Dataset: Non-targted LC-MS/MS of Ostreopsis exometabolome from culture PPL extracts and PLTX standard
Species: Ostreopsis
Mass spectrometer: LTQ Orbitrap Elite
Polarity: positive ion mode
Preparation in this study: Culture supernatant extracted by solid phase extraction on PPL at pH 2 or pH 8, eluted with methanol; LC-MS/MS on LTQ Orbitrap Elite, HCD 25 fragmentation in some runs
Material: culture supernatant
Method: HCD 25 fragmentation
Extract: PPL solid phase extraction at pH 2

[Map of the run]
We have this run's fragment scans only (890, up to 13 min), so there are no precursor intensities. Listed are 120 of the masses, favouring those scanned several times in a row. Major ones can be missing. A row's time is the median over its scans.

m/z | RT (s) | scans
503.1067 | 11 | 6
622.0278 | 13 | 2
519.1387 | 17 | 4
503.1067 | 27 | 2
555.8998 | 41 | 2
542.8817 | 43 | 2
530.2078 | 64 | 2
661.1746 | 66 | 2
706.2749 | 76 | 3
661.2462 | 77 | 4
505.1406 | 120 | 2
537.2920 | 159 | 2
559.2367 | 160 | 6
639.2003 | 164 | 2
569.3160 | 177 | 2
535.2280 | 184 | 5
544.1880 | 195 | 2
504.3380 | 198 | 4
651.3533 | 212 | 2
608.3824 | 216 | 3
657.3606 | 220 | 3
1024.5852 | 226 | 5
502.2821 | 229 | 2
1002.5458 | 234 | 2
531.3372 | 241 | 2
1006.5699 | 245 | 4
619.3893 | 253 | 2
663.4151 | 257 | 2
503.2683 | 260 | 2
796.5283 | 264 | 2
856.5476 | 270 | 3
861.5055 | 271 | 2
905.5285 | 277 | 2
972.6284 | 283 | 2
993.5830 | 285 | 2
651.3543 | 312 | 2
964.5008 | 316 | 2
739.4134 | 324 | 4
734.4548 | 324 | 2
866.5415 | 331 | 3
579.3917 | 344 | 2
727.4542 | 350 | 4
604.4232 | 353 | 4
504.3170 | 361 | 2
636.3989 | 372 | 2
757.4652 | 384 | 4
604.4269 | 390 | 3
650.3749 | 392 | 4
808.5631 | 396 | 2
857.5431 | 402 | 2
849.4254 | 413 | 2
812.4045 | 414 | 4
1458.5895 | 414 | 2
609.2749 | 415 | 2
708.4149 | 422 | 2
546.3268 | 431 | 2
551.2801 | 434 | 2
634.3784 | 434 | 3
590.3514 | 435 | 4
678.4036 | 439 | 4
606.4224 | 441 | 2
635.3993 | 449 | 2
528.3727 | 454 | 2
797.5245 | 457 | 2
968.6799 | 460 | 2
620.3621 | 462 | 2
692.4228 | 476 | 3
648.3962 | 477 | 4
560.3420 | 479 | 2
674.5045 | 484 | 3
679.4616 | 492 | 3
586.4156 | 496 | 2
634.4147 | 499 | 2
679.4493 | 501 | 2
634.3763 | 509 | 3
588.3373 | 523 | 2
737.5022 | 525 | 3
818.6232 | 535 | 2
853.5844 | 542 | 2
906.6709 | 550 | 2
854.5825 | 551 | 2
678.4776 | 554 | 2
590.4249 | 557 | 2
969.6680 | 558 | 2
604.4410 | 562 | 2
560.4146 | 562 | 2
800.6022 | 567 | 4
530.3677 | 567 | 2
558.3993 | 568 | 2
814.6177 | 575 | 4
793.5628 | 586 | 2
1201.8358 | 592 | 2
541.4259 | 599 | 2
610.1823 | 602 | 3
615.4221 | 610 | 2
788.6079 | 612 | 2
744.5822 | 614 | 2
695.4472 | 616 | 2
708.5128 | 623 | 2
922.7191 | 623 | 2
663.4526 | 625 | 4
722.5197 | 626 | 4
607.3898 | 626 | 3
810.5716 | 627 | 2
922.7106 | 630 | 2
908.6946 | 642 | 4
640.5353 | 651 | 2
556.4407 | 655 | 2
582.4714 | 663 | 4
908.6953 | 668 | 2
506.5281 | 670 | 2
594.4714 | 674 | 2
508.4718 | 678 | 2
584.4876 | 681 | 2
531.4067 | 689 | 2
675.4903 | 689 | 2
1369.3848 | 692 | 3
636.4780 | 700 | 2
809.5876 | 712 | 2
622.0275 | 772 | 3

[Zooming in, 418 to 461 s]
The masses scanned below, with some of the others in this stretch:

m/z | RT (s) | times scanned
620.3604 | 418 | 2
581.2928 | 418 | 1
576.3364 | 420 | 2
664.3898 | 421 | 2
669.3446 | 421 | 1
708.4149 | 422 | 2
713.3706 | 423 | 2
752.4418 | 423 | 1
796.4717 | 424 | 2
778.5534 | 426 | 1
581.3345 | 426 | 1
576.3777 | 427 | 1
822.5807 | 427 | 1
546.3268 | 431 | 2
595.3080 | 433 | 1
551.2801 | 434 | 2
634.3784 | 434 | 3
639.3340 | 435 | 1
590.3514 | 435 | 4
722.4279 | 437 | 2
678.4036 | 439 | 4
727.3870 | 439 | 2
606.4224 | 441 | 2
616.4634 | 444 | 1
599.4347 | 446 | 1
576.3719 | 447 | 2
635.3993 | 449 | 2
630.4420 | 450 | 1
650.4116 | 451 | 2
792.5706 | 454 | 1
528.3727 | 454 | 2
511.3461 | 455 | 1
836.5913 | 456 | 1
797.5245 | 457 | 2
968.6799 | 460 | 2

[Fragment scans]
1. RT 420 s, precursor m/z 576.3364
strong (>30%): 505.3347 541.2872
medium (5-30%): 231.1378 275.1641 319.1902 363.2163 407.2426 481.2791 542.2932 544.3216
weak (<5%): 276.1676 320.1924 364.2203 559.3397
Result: C28H50NO11+; most likely C28H46O11 as [M+NH4]+. No structure assigned. A better scan would help confirm this.
Fragment ions:
- 505.3347 = C26H49O9+ loss of C2HNO2
- 481.2791 = C26H41O8+
- 275.1641 = C17H23O3+
- 231.1378 = C15H19O2+

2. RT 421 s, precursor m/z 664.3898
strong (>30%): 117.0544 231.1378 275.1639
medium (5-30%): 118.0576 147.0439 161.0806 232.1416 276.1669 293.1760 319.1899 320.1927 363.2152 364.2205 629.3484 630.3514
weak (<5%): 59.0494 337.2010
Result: Best ion formula, uncertain: C32H58NO13+.
Fragment ions:
- 363.2152 = C21H31O5+
- 337.2010 = C19H29O5+
- 319.1899 = C19H27O4+
- 275.1639 = C17H23O3+
- 231.1378 = C15H19O2+
- 161.0806 = C7H13O4+
- 147.0439 = C9H7O2+
- 117.0544 = C5H9O3+
- 59.0494 = C3H7O+

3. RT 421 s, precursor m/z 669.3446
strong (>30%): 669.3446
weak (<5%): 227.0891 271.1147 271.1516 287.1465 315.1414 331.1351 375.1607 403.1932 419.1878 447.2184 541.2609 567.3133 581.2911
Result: Ranked ion formulas (unconfirmed): C32H54NaO13+, score 0.47. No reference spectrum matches.

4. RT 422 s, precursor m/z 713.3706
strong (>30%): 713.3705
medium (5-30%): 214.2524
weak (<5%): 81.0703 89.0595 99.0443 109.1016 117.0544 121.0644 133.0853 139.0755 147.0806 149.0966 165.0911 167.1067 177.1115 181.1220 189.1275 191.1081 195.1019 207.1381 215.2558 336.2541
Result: Small ions: 149.0966 C10H13O+, 139.0755 C8H11O2+, 117.0544 C5H9O3+, 109.1016 C8H13+, 99.0443 C5H7O2+, 89.0595 C4H9O2+, 81.0703 C6H9+. Ranked ion formulas (unconfirmed): C31H57N2O16+, score 0.13. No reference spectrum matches.

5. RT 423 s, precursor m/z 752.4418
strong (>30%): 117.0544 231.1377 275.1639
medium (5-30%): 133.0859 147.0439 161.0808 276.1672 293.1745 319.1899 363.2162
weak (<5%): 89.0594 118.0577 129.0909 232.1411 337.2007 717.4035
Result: Small ions: 117.0544 C5H9O3+. Formula: undetermined. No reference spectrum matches.

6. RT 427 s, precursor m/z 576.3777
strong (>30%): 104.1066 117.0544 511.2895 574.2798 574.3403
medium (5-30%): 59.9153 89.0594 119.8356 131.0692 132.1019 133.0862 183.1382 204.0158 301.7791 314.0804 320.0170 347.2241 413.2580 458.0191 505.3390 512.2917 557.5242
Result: Small ions: 132.1019 C6H14NO2+, 117.0544 C5H9O3+, 104.1066 C5H14NO+, 89.0594 C4H9O2+. Possible markers: 104.1066 (choline), 89.0594 (polyethylene glycol unit). Formula: undetermined. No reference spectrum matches.

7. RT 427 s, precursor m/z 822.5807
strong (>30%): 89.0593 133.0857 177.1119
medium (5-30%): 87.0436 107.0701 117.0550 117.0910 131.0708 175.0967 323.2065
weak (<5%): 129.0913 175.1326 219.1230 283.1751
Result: C39H84NO16+; most likely C39H80O16 as [M+NH4]+. No structure assigned.
Fragment ions:
- 323.2065 = C15H31O7+
- 283.1751 = C12H27O7+
- 177.1119 = C8H17O4+
- 175.0967 = C8H15O4+
- 131.0708 = C6H11O3+
- 117.0910 = C6H13O2+
- 117.0550 = C5H9O3+
- 107.0701 = C4H11O3+
- 89.0593 = C4H9O2+
- 87.0436 = C4H7O2+
Structure candidates for C39H80O16 [M+NH4]+, most likely first:
- 0.34 CCCCCCCCCOCCOCCOCCOCCOCCOCCOCCOCCOCCOCCOCCOCCOCCOCCOCCO
- 0.03 CCCCCCC(C)COCCOCCOCCOCCOCCOCCOCCOCCOCCOCCOCCOCCOCCOCCOCCO (in silico)
- 0.63 something else

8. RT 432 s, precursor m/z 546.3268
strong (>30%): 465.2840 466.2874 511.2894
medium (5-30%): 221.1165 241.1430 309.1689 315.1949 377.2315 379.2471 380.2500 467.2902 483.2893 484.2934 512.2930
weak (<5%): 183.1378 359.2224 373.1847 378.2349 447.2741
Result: C27H48NO10+; most likely C27H44O10 as [M+NH4]+. No structure assigned. A better scan would help confirm this.
Fragment ions:
- 511.2894 = C27H43O9+ loss of H2O + NH3
- 465.2840 = C26H41O7+
- 447.2741 = C26H39O6+
- 379.2471 = C22H35O5+
- 309.1689 = C17H25O5+
- 241.1430 = C13H21O4+
- 221.1165 = C13H17O3+

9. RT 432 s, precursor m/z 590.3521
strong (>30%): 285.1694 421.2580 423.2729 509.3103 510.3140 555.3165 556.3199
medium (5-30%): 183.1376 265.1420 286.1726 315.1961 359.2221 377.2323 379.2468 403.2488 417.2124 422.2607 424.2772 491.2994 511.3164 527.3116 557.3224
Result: C29H52NO11+; most likely C29H48O11 as [M+NH4]+. No structure assigned. A better scan would help confirm this.
Fragment ions:
- 555.3165 = C29H47O10+ loss of H2O + NH3
- 509.3103 = C28H45O8+
- 491.2994 = C28H43O7+
- 423.2729 = C24H39O6+
- 417.2124 = C20H33O9+
- 379.2468 = C22H35O5+
- 315.1961 = C20H27O3+
- 285.1694 = C15H25O5+
- 265.1420 = C15H21O4+
- 183.1376 = C11H19O2+

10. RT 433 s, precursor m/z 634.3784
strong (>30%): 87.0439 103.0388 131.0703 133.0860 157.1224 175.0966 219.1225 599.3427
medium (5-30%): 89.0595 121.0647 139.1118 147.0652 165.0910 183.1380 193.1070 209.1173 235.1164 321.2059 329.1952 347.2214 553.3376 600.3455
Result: Small ions: 157.1224 C9H17O2+, 139.1118 C9H15O+, 131.0703 C6H11O3+, 121.0647 C8H9O+, 103.0388 C4H7O3+, 89.0595 C4H9O2+, 87.0439 C4H7O2+. Possible markers: 89.0595 (polyethylene glycol unit). Ranked ion formulas (unconfirmed): C31H56NO12+, score 0.48. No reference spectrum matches.

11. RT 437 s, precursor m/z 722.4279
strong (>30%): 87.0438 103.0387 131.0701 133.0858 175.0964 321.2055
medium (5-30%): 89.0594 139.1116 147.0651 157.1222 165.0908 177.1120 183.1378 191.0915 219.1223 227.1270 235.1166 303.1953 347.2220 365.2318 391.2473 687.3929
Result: Small ions: 157.1222 C9H17O2+, 139.1116 C9H15O+, 131.0701 C6H11O3+, 103.0387 C4H7O3+, 89.0594 C4H9O2+, 87.0438 C4H7O2+. Possible markers: 89.0594 (polyethylene glycol unit). Ranked ion formulas (unconfirmed): C42H60NO9+, score 0.17. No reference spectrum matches.

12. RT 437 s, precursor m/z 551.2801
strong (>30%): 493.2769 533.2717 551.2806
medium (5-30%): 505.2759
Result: Appears at about the same time as scan 8, and together they fit one molecule, C27H44O10, as [M+NH4]+ there and [M+Na]+ here. So this ion is probably C27H44NaO10+.
Fragment ions:
- 551.2806 = C27H44NaO10+ (precursor)
- 533.2717 = C27H42NaO9+ loss of H2O
- 505.2759 = C26H42NaO8+ loss of CH2O2

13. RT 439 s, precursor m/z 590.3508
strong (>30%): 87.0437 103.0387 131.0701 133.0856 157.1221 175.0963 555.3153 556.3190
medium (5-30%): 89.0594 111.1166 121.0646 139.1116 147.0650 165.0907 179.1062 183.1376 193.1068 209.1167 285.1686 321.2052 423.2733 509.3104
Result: C29H52NO11+; most likely C29H48O11 as [M+NH4]+. No structure assigned.
Fragment ions:
- 555.3153 = C29H47O10+ loss of H2O + NH3
- 509.3104 = C28H45O8+
- 423.2733 = C24H39O6+
- 321.2052 = C19H29O4+
- 285.1686 = C15H25O5+
- 209.1167 = C12H17O3+
- 193.1068 = C8H17O5+
- 183.1376 = C11H19O2+
- 179.1062 = C11H15O2+
- 175.0963 = C8H15O4+
- 165.0907 = C10H13O2+
- 157.1221 = C9H17O2+
- 147.0650 = C6H11O4+
- 139.1116 = C9H15O+
- 131.0701 = C6H11O3+
- 121.0646 = C8H9O+
- 111.1166 = C8H15+
- 103.0387 = C4H7O3+
- 89.0594 = C4H9O2+
- 87.0437 = C4H7O2+

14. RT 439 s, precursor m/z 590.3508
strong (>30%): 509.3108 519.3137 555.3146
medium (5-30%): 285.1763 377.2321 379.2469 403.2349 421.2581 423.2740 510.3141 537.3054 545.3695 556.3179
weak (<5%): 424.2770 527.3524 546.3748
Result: C29H52NO11+; most likely C29H48O11 as [M+NH4]+. No structure assigned. A better scan would help confirm this.
Fragment ions:
- 555.3146 = C29H47O10+ loss of H2O + NH3
- 537.3054 = C29H45O9+ loss of 2 H2O + NH3
- 519.3137 = C26H47O10+ loss of C3H5NO
- 509.3108 = C28H45O8+
- 423.2740 = C24H39O6+
- 379.2469 = C22H35O5+

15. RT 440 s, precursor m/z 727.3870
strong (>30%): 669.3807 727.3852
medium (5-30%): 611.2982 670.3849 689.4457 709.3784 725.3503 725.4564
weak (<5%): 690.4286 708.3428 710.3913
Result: Ranked ion formulas (unconfirmed): C42H52FN4O6+, score 0.87. Top candidate: [M+H]+ of C42H51FN4O6. If C42H52FN4O6+: peaks explained: 709.3784 C42H50FN4O5+, 669.3807 C40H50FN4O4+. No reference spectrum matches.

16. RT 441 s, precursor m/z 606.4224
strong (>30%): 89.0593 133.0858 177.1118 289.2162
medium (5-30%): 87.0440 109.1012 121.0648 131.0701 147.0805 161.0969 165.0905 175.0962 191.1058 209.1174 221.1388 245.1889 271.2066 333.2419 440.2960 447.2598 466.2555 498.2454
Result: C31H60NO10+; most likely C31H56O10 as [M+NH4]+. No structure assigned.
Fragment ions:
- 447.2598 = C22H39O9+
- 333.2419 = C21H33O3+
- 289.2162 = C19H29O2+
- 271.2066 = C19H27O+
- 245.1889 = C17H25O+
- 221.1388 = C10H21O5+
- 209.1174 = C12H17O3+
- 191.1058 = C12H15O2+
- 177.1118 = C8H17O4+
- 175.0962 = C8H15O4+
- 165.0905 = C10H13O2+
- 147.0805 = C10H11O+
- 131.0701 = C6H11O3+
- 121.0648 = C8H9O+
- 109.1012 = C8H13+
- 89.0593 = C4H9O2+
- 87.0440 = C4H7O2+

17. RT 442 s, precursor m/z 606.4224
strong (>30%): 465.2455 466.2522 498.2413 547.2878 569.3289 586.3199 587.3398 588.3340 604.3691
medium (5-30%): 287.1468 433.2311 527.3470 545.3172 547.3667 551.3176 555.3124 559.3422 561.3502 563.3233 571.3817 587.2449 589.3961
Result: The ion is C31H60NO10+. A better scan would help confirm this.

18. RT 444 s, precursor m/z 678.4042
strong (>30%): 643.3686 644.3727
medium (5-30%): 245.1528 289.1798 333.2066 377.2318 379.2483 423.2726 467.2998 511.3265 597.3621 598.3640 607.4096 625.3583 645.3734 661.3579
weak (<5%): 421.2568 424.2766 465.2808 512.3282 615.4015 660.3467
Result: C33H60NO13+; most likely C33H56O13 as [M+NH4]+. No structure assigned. A better scan would help confirm this.
Fragment ions:
- 643.3686 = C33H55O12+ loss of H2O + NH3
- 625.3583 = C33H53O11+ loss of 2 H2O + NH3
- 597.3621 = C32H53O10+
- 511.3265 = C28H47O8+
- 467.2998 = C26H43O7+
- 423.2726 = C24H39O6+
- 379.2483 = C22H35O5+
- 333.2066 = C20H29O4+
- 289.1798 = C18H25O3+
- 245.1528 = C16H21O2+

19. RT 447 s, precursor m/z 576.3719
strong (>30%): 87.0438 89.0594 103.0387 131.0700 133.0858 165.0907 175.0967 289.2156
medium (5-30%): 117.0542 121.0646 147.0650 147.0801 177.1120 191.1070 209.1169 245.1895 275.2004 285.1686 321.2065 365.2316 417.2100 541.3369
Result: C29H54NO10+; most likely C29H50O10 as [M+NH4]+. No structure assigned.
Fragment ions:
- 541.3369 = C29H49O9+ loss of H2O + NH3
- 417.2100 = C20H33O9+
- 289.2156 = C19H29O2+
- 285.1686 = C15H25O5+
- 275.2004 = C18H27O2+
- 245.1895 = C17H25O+
- 209.1169 = C12H17O3+
- 191.1070 = C12H15O2+
- 177.1120 = C8H17O4+
- 175.0967 = C8H15O4+
- 165.0907 = C10H13O2+
- 147.0801 = C10H11O+
- 147.0650 = C6H11O4+
- 131.0700 = C6H11O3+
- 121.0646 = C8H9O+
- 117.0542 = C5H9O3+
- 103.0387 = C4H7O3+
- 89.0594 = C4H9O2+
- 87.0438 = C4H7O2+

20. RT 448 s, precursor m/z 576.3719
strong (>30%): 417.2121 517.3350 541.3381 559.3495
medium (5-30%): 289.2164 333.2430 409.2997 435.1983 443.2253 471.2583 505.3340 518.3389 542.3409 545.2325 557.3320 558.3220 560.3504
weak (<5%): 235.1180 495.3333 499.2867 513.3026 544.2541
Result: C29H54NO10+; most likely C29H50O10 as [M+NH4]+. No structure assigned. A better scan would help confirm this.
Fragment ions:
- 559.3495 = C29H51O10+ loss of NH3
- 541.3381 = C29H49O9+ loss of H2O + NH3
- 517.3350 = C27H49O9+ loss of C2H5NO
- 513.3026 = C27H45O9+
- 505.3340 = C26H49O9+ loss of C3H5NO
- 495.3333 = C28H47O7+
- 417.2121 = C20H33O9+
- 289.2164 = C19H29O2+
- 235.1180 = C10H19O6+

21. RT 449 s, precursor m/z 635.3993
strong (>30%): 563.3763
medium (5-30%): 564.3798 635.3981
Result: Best ion formula, uncertain: C30H60NaO12+. This ion alone may not settle the call.

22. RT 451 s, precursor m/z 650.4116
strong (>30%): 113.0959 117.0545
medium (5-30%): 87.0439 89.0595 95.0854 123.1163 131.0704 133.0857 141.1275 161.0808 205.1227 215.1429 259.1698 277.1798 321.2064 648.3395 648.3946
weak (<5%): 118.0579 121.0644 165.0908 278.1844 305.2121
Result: Ranked ion formulas (unconfirmed): C32H60NO12+, score 0.58. Top candidate: [M+NH4]+ of C32H56O12. If C32H60NO12+: assigned product ions: 321.2064 C19H29O4+, 305.2121 C19H29O3+, 277.1798 C17H25O3+, 259.1698 C17H23O2+, 215.1429 C15H19O+, 205.1227 C13H17O2+, 165.0908 C10H13O2+, 161.0808 C7H13O4+, 141.1275 C9H17O+, 131.0704 C6H11O3+, 123.1163 C9H15+, 121.0644 C8H9O+, 117.0545 C5H9O3+, 113.0959 C7H13O+, 95.0854 C7H11+, 89.0595 C4H9O2+, 87.0439 C4H7O2+. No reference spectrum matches.

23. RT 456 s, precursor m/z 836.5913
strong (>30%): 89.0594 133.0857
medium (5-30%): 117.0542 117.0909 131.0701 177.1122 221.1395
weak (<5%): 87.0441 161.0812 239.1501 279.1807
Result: C40H86NO16+; most likely C40H82O16 as [M+NH4]+. No structure assigned.
Fragment ions:
- 279.1807 = C13H27O6+
- 177.1122 = C8H17O4+
- 131.0701 = C6H11O3+
- 117.0909 = C6H13O2+
- 117.0542 = C5H9O3+
- 89.0594 = C4H9O2+
- 87.0441 = C4H7O2+

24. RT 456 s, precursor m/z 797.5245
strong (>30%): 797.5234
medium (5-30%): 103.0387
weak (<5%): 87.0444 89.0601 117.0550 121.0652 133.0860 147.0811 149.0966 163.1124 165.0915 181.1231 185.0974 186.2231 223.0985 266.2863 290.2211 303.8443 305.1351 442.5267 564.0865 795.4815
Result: Small ions: 165.0915 C10H13O2+, 149.0966 C10H13O+, 121.0652 C8H9O+, 117.0550 C5H9O3+, 103.0387 C4H7O3+, 89.0601 C4H9O2+, 87.0444 C4H7O2+. Possible markers: 89.0601 (polyethylene glycol unit). Formula: undetermined. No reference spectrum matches.

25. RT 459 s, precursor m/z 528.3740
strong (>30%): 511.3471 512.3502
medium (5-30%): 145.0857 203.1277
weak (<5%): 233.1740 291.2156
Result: C25H54NO10+; most likely C25H50O10 as [M+NH4]+. No structure assigned. A better scan would help confirm this.
Fragment ions:
- 511.3471 = C25H51O10+ loss of NH3
- 291.2156 = C15H31O5+
- 233.1740 = C12H25O4+
- 203.1277 = C10H19O4+
- 145.0857 = C7H13O3+

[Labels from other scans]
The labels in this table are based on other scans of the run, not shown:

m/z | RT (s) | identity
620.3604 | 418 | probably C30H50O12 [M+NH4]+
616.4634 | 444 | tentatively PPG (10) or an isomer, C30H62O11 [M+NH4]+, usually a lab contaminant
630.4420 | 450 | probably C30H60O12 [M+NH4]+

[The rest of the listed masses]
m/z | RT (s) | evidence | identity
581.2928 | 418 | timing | probably [M+Na]+ of the molecule that gives 576.3364 (C28H46O11)
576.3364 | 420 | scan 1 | probably C28H46O11 [M+NH4]+
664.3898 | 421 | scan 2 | tentatively C32H58NO13+
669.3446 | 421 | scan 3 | unknown
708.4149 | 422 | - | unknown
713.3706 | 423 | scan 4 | unknown
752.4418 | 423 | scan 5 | unknown
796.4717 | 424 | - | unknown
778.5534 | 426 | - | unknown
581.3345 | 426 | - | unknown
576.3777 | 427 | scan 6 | unknown
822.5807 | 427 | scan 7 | probably C39H80O16 [M+NH4]+
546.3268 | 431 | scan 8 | probably C27H44O10 [M+NH4]+, in a PEG-type series, so probably a contaminant
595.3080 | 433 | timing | probably [M+Na]+ of the molecule that gives 590.3514 (C29H48O11), in a PEG-type series, so probably a contaminant
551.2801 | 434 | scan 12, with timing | probably [M+Na]+ of the molecule that gives 546.3268 (C27H44O10), in a PEG-type series, so probably a contaminant
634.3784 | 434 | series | probably an ethoxylated polymer, one of a series with steps of C2H4O
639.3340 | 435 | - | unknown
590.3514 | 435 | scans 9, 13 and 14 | probably C29H48O11 [M+NH4]+, in a PEG-type series, so probably a contaminant
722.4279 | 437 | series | probably an ethoxylated polymer, one of a series with steps of C2H4O
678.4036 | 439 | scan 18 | probably C33H56O13 [M+NH4]+, in a PEG-type series, so probably a contaminant
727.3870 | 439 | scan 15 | unknown
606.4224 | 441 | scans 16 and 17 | probably C31H56O10 [M+NH4]+
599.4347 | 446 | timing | probably [M+H]+ of the molecule that gives 616.4634 (tentatively PPG (10) or an isomer), usually a lab contaminant
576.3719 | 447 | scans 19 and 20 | probably C29H50O10 [M+NH4]+
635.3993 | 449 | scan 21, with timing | probably [M+Na]+ of the molecule that gives 630.4420 (C30H60O12)
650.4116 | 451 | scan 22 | unknown
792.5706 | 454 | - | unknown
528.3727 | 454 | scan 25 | probably C25H50O10 [M+NH4]+
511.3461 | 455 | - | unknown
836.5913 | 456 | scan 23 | probably C40H82O16 [M+NH4]+
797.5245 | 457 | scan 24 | unknown
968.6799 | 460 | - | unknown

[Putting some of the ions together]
- At 420 s, 2 masses probably come from one molecule, C28H46O11: 576.3364 [M+NH4]+ and 581.2928 [M+Na]+.
- At 431 s, 2 masses probably come from one molecule, C27H44O10, in a PEG-type series, so probably a contaminant: 546.3268 [M+NH4]+ and 551.2801 [M+Na]+.
- At 435 s, 2 masses probably come from one molecule, C29H48O11, in a PEG-type series, so probably a contaminant: 590.3514 [M+NH4]+ and 595.3080 [M+Na]+.
- At 444 s, 2 masses probably come from one molecule, tentatively PPG (10) or an isomer (C30H62O11), usually a lab contaminant: 616.4634 [M+NH4]+ and 599.4347 [M+H]+.
- At 450 s, 2 masses probably come from one molecule, C30H60O12: 630.4420 [M+NH4]+ and 635.3993 [M+Na]+.